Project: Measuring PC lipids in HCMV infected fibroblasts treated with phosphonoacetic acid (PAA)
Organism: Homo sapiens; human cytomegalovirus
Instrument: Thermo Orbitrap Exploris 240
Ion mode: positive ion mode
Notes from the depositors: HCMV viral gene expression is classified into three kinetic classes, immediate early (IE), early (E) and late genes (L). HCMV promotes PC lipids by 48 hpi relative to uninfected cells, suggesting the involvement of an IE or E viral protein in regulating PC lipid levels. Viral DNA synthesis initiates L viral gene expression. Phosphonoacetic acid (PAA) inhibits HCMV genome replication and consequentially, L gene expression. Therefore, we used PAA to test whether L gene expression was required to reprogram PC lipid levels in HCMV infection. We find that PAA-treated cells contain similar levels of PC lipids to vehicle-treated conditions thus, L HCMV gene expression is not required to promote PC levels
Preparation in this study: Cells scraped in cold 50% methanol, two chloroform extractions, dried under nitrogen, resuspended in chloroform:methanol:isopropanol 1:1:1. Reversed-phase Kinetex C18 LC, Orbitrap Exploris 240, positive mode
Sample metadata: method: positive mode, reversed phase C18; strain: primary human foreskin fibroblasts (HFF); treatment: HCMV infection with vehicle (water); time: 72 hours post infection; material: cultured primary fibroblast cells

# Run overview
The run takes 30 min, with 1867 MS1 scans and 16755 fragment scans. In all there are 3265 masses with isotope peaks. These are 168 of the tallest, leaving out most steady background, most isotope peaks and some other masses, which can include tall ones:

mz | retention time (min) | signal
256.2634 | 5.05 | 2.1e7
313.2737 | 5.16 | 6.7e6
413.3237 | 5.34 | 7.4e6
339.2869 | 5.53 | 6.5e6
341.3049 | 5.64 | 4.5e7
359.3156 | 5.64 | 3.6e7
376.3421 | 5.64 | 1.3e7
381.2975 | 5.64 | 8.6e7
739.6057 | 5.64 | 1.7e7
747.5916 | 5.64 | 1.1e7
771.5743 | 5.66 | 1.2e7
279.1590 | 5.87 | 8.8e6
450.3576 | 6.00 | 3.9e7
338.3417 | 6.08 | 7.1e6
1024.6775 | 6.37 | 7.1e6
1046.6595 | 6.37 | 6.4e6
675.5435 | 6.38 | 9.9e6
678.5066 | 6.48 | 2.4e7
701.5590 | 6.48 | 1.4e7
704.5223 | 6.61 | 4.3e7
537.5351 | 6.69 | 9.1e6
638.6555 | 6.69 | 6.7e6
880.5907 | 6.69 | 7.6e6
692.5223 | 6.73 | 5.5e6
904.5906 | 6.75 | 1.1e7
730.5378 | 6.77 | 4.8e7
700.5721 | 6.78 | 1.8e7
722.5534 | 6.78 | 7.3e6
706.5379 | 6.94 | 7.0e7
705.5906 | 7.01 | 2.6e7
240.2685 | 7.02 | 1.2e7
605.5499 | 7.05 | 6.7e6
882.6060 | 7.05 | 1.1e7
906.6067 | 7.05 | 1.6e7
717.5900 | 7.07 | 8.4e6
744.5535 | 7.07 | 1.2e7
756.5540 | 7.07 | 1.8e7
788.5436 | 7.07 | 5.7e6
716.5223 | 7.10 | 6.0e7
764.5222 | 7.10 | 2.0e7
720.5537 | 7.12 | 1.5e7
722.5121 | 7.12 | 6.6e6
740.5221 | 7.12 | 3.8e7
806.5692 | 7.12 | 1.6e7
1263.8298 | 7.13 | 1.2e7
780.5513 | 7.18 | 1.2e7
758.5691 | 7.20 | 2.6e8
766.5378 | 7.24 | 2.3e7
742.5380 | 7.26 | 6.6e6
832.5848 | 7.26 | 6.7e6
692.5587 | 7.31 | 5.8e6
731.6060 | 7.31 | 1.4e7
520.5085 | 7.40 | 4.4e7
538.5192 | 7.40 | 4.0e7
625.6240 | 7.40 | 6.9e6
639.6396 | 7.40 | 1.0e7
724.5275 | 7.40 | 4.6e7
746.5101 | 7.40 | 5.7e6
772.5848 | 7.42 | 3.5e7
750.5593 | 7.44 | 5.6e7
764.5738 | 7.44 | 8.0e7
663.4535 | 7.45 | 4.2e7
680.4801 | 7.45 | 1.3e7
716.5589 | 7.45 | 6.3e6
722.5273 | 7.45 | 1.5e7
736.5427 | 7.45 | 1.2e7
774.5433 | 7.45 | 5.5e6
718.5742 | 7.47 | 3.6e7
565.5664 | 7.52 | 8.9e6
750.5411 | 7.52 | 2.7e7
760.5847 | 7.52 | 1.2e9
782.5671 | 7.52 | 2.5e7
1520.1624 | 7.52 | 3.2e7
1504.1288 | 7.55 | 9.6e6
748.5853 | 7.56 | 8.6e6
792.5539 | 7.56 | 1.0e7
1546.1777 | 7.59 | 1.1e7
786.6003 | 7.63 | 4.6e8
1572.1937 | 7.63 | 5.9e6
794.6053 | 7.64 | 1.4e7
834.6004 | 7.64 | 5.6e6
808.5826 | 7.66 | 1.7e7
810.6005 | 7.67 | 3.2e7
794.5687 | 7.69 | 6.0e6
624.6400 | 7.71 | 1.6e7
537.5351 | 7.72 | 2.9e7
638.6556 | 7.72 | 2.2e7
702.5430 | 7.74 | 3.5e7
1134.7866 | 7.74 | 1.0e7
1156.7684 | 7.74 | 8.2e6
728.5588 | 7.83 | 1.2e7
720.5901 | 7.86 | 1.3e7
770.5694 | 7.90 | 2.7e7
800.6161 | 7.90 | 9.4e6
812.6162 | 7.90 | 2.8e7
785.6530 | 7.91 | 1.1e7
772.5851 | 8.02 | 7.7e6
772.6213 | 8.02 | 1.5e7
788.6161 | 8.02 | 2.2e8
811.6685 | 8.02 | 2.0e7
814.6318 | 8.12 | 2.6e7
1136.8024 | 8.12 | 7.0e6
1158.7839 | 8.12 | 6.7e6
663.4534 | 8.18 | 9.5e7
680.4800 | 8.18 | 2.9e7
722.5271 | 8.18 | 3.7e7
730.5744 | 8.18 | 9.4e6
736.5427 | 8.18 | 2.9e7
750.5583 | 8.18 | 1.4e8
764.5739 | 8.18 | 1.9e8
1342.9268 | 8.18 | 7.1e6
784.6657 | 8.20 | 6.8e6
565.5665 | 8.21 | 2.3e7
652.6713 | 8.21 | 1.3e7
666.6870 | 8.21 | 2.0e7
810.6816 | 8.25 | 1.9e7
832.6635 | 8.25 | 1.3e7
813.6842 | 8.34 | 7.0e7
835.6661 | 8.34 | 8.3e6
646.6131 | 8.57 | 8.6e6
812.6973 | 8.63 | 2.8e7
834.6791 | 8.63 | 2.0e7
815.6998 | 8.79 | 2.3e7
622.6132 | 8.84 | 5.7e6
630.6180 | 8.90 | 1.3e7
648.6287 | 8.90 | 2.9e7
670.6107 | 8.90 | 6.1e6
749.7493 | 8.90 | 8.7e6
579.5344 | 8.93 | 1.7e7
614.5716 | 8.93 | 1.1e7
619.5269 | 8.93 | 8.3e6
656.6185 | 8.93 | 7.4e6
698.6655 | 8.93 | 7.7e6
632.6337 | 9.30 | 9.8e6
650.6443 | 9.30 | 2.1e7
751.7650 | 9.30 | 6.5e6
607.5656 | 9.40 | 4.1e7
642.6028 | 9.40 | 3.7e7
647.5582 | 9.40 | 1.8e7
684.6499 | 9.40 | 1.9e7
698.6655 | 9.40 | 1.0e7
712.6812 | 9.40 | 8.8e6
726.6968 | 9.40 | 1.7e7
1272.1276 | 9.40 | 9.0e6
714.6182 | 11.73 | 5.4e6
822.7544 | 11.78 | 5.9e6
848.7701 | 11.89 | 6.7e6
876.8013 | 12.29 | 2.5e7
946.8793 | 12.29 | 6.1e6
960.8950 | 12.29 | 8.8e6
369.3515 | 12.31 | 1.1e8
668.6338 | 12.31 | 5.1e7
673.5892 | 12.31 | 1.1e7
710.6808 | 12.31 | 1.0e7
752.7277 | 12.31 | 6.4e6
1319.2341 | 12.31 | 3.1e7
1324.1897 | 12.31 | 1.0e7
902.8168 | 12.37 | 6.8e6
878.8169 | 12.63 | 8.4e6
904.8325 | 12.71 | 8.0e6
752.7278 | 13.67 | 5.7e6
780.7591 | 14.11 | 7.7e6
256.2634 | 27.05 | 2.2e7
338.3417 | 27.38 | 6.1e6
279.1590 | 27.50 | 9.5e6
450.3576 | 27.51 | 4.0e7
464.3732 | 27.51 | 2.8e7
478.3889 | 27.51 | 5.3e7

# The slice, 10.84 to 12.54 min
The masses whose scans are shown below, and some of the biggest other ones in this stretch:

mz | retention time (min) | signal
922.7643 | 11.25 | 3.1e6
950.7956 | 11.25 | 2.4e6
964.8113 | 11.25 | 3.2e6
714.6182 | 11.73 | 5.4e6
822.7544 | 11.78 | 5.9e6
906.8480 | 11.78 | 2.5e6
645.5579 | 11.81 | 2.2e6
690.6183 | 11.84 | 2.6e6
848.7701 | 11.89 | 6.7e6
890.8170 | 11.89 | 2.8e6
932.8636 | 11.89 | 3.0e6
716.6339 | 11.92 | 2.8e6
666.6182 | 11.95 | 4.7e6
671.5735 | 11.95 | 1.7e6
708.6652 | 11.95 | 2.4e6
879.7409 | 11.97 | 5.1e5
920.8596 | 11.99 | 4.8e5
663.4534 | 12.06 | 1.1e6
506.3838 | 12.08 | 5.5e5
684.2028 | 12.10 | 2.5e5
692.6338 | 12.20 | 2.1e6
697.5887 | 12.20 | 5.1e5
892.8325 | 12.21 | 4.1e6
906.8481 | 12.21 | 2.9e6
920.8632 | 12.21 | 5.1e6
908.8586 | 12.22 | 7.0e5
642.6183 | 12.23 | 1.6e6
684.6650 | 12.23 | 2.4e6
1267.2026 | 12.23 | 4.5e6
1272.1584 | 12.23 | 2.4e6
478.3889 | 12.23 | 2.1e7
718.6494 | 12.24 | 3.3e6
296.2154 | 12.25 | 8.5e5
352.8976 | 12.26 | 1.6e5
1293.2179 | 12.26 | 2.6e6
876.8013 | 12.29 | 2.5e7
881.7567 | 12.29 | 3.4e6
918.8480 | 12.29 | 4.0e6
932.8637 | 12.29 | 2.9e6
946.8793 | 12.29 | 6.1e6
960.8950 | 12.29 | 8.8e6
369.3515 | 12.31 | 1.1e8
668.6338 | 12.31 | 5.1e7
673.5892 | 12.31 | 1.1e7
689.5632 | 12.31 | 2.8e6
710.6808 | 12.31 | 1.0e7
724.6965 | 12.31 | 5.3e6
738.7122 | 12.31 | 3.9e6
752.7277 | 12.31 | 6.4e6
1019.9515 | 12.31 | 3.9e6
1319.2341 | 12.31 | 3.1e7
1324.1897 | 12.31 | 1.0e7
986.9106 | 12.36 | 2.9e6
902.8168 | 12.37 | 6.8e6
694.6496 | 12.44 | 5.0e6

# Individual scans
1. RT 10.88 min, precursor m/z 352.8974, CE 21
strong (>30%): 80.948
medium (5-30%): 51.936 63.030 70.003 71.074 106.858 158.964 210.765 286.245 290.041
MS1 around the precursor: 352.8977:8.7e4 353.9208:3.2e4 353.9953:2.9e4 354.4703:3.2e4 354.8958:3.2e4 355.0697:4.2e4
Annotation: Probably not a sample metabolite as such: salt cluster ion, C4O4ClF6Na4+. This scan alone may not settle the call.

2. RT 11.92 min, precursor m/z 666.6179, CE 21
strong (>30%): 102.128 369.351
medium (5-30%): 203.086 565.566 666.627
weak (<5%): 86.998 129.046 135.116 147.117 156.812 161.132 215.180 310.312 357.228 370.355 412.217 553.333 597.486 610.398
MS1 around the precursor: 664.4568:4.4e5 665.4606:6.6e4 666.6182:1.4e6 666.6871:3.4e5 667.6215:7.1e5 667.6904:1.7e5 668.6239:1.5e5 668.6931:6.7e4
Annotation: The ion is C45H80NO2+. Likely class: Steroids and steroid derivatives.
Peaks: 369.351: C27H45+

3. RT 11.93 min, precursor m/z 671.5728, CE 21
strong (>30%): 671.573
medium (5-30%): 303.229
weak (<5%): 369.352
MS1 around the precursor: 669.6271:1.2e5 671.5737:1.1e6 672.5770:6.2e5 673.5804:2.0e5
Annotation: Probably CE 18:2, C45H76O2, as [M+Na]+. Another ion of the same compound would help confirm this.
Peaks: 303.229: C18H32NaO2+; 369.352: C27H45+; 671.573: precursor

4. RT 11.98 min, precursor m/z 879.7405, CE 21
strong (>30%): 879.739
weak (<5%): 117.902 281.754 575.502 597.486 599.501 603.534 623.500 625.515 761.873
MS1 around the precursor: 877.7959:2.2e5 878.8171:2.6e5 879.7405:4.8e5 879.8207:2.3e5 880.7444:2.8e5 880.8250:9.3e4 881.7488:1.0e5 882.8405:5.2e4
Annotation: Likely formula C55H100O6 ([M+Na]+, ion C55H100NaO6+). Likely class: Glycerolipids.
Peaks: 597.486: C37H66NaO4+; 599.501: C37H68NaO4+; 623.500: C39H68NaO4+; 625.515: C39H70NaO4+; 879.739: precursor

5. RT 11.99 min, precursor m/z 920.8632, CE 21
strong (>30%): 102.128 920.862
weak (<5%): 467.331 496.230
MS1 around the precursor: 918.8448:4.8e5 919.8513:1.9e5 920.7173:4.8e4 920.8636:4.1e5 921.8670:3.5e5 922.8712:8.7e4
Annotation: Ion formula probably C58H114NO6+.

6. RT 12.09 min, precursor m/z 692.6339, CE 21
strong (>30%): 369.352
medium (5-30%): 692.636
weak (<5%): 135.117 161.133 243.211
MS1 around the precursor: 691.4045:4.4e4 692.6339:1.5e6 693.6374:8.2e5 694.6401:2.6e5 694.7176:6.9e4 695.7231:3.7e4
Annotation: [M+NH4]+ of CE 20:3, C47H78O2 (rule-based lipid annotation). Double-bond position and branching are not determined.
Peaks: 369.352: C27H45+; 692.636: precursor

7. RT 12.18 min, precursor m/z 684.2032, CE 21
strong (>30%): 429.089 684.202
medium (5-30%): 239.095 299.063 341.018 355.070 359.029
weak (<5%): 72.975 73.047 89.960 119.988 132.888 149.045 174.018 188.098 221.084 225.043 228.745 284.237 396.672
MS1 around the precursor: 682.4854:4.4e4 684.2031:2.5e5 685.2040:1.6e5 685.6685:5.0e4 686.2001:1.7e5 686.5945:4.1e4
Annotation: Reads as siloxane background ion.

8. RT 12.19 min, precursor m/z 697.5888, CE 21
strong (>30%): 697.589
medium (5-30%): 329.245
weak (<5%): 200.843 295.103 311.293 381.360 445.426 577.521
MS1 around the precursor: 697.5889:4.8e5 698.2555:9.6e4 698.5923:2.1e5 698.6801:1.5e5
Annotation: Appears at about the same time as scan 6, and together they fit one molecule, C47H78O2, as [M+NH4]+ there and [M+Na]+ here. Probably CE 20:3, C47H78O2, as [M+Na]+. Another ion of the same compound would help confirm this.
Peaks: 311.293: C20H39O2+; 329.245: C20H34NaO2+; 697.589: precursor

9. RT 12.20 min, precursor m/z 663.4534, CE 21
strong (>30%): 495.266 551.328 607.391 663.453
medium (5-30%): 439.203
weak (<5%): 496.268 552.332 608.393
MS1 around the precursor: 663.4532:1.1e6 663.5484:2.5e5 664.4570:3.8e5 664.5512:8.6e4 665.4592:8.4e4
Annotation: [M+H]+ of C42H63O4P, probably Tris(2,4-di-tert-butylphenyl)phosphate, CC(C)(C)c1ccc(OP(=O)(Oc2ccc(C(C)(C)C)cc2C(C)(C)C)Oc2ccc(C(C)(C)C)cc2C(C)(C)C)c(C(C)(C)C)c1. Likely class: Organic phosphoric acids and derivatives.
Peaks: 439.203: C26H32O4P+; 495.266: C30H40O4P+; 551.328: C34H48O4P+; 607.391: C38H56O4P+ (loss of C4H8); 663.453: precursor
Ranked candidates for C42H63O4P [M+H]+: Tris(2,4-di-tert-butylphenyl)phosphate, CC(C)(C)c1ccc(OP(=O)(Oc2ccc(C(C)(C)C)cc2C(C)(C)C)Oc2ccc(C(C)(C)C)cc2C(C)(C)C)c(C(C)(C)C)c1, p=81%; none of these, p=19%

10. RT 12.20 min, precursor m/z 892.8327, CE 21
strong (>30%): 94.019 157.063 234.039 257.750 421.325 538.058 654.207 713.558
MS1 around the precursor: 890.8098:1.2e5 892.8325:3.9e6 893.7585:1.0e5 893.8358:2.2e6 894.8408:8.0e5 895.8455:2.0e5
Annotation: Ion formula probably C56H110NO6+. Much of the strong signal is not assigned to this ion.

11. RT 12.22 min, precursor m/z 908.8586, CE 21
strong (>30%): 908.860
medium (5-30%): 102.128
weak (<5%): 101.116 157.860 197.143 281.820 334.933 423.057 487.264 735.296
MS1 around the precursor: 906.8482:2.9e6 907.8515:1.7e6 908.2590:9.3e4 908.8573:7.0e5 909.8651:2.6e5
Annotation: Ion formula probably C57H112NO6+. The selected precursor is its M+2 isotope peak.

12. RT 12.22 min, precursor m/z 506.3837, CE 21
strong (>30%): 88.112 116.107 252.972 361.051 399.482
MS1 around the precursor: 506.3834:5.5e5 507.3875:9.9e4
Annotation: Ion formula probably C30H52NO5+. This scan alone may not settle the call. Much of the strong signal is not assigned to this ion.

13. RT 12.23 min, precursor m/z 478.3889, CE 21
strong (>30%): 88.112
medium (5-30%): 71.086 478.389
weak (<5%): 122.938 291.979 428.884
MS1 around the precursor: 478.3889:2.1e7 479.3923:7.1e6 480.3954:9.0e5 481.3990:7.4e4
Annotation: Ion formula probably C29H52NO4+. Likely class: Steroids and steroid derivatives.
Peaks: 71.086: C5H11+; 88.112: C5H14N+; 478.389: precursor

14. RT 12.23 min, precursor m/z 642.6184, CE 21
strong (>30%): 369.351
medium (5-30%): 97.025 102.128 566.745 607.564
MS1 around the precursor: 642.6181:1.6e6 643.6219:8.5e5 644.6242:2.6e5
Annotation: cholesteryl ester; CE 16:0; C43H76O2; [M+NH4]+. The spectrum gives chain length, not branching or attachment site.
Peaks: 102.128: C6H16N+; 369.351: C27H45+

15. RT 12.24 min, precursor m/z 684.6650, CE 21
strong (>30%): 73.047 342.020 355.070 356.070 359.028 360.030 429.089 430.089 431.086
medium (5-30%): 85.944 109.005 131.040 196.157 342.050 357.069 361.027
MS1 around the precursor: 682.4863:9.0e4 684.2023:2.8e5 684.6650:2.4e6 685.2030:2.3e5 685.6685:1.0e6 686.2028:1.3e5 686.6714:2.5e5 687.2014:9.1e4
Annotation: Reads as siloxane background ion.

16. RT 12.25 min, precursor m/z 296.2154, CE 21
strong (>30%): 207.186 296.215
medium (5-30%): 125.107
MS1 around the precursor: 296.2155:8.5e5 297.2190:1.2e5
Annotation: Formula candidates: C16H30N3S+ 0.81. Top candidate: [M+H]+ of C16H29N3S. Assuming C16H30N3S+: peaks explained: 207.186 C13H23N2+, 125.107 C7H13N2+.

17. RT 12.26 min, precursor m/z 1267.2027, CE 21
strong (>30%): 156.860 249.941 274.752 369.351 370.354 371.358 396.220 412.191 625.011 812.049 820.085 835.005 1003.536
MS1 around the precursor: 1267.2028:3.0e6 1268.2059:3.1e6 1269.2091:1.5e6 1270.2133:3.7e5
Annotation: Comes out with scan 14, and together they fit one molecule, C43H76O2, as [M+NH4]+ there and [2M+NH4]+ here. The ion is then C86H156NO4+.

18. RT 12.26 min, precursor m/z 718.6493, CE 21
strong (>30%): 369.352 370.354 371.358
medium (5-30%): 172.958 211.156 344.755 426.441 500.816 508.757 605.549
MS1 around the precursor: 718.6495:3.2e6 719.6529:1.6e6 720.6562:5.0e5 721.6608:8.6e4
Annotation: The ion is C49H84NO2+.

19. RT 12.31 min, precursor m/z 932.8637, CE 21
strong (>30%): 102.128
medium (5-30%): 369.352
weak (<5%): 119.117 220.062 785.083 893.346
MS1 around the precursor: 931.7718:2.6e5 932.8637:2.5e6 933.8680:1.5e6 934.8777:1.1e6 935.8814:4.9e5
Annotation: Ion formula probably C59H114NO6+.
Peaks: 369.352: C27H45+

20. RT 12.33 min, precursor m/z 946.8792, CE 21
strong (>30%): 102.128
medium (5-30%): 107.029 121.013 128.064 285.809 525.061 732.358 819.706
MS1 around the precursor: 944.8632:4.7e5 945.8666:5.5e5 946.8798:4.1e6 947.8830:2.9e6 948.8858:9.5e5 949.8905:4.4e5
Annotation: Ion formula probably C60H116NO6+.
Peaks: 121.013: C3H5O5+

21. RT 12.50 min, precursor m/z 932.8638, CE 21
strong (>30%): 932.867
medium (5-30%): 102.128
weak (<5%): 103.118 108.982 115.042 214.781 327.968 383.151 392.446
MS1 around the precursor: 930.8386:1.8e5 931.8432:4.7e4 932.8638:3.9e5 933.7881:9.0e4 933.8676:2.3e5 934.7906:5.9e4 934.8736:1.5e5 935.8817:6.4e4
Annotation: Ion formula probably C59H114NO6+. This scan alone may not settle the call.

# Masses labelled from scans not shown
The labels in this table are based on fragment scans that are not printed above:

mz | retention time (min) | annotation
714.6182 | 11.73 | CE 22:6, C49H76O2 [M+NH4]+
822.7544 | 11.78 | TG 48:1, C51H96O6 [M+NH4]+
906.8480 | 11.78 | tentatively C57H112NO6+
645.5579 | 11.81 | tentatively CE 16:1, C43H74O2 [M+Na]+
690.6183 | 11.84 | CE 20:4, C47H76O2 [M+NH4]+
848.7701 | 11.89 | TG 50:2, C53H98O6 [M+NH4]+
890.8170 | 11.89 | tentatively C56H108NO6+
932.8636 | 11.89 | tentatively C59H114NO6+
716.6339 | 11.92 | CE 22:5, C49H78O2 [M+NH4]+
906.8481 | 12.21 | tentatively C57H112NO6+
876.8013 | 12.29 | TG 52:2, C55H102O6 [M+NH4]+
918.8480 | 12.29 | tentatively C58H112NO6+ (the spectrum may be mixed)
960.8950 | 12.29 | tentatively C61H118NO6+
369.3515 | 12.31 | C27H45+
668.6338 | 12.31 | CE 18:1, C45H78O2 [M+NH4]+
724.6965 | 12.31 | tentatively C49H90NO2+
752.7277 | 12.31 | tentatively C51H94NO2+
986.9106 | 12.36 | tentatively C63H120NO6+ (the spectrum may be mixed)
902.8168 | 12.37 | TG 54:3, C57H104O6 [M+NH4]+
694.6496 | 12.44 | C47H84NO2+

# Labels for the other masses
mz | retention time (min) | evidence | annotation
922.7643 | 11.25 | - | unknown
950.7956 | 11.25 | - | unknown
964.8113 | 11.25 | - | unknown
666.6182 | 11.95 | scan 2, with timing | probably [M+NH4]+ of the molecule that gives 671.5735 (likely CE 18:2)
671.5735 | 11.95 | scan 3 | likely CE 18:2, C45H76O2 [M+Na]+
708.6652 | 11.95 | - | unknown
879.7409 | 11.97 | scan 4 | probably C55H100O6 [M+Na]+
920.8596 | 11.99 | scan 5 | tentatively C58H114NO6+
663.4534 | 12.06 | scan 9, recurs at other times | likely Tris(2,4-di-tert-butylphenyl)phosphate, C42H63O4P [M+H]+, usually a lab contaminant (perhaps background, or a peak's tail)
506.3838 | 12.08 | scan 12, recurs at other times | tentatively C30H52NO5+ (the spectrum may be mixed) (perhaps background, or a peak's tail)
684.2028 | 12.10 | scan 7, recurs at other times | probably a siloxane background ion (perhaps background, or a peak's tail)
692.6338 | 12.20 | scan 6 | CE 20:3, C47H78O2 [M+NH4]+
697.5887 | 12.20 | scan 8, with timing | probably [M+Na]+ of the molecule that gives 692.6338 (CE 20:3)
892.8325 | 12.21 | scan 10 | tentatively C56H110NO6+ (the spectrum may be mixed)
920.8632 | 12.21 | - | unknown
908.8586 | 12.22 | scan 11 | perhaps an isotope peak of C57H112NO6+
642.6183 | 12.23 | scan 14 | CE 16:0, C43H76O2 [M+NH4]+
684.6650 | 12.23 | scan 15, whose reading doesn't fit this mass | unknown
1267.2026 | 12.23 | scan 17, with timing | probably [2M+NH4]+ of the molecule that gives 642.6183 (CE 16:0)
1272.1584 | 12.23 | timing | probably [2M+Na]+ of the molecule that gives 642.6183 (CE 16:0)
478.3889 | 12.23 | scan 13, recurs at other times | tentatively C29H52NO4+ (perhaps background, or a peak's tail)
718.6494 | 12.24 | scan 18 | probably C49H84NO2+
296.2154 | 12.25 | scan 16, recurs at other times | unknown (perhaps background, or a peak's tail)
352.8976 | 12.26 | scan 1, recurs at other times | probably a salt cluster ion (perhaps background, or a peak's tail)
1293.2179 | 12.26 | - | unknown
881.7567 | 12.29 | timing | probably [M+Na]+ of the molecule that gives 876.8013 (TG 52:2)
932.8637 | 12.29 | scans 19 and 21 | tentatively C59H114NO6+
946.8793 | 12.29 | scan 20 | tentatively C60H116NO6+
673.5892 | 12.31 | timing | probably [M+Na]+ of the molecule that gives 668.6338 (CE 18:1)
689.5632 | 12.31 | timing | probably [M+K]+ of the molecule that gives 668.6338 (CE 18:1)
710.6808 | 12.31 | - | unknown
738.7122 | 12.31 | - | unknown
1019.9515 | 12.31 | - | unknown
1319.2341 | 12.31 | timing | probably [2M+NH4]+ of the molecule that gives 668.6338 (CE 18:1)
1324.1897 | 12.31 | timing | probably [2M+Na]+ of the molecule that gives 668.6338 (CE 18:1)

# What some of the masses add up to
- At 11.95 min, 2 masses probably come from one molecule, likely CE 18:2 (C45H76O2): 671.5735 [M+Na]+ and 666.6182 [M+NH4]+.
- At 12.20 min, 2 masses probably come from one molecule, CE 20:3 (C47H78O2): 692.6338 [M+NH4]+ and 697.5887 [M+Na]+.
- At 12.23 min, 3 masses probably come from one molecule, CE 16:0 (C43H76O2): 642.6183 [M+NH4]+, 1272.1584 [2M+Na]+ and 1267.2026 [2M+NH4]+.
- At 12.29 min, 2 masses probably come from one molecule, TG 52:2 (C55H102O6): 876.8013 [M+NH4]+ and 881.7567 [M+Na]+.
- At 12.31 min, 5 masses probably come from one molecule, CE 18:1 (C45H78O2): 668.6338 [M+NH4]+, 673.5892 [M+Na]+, 689.5632 [M+K]+, 1324.1897 [2M+Na]+ and 1319.2341 [2M+NH4]+.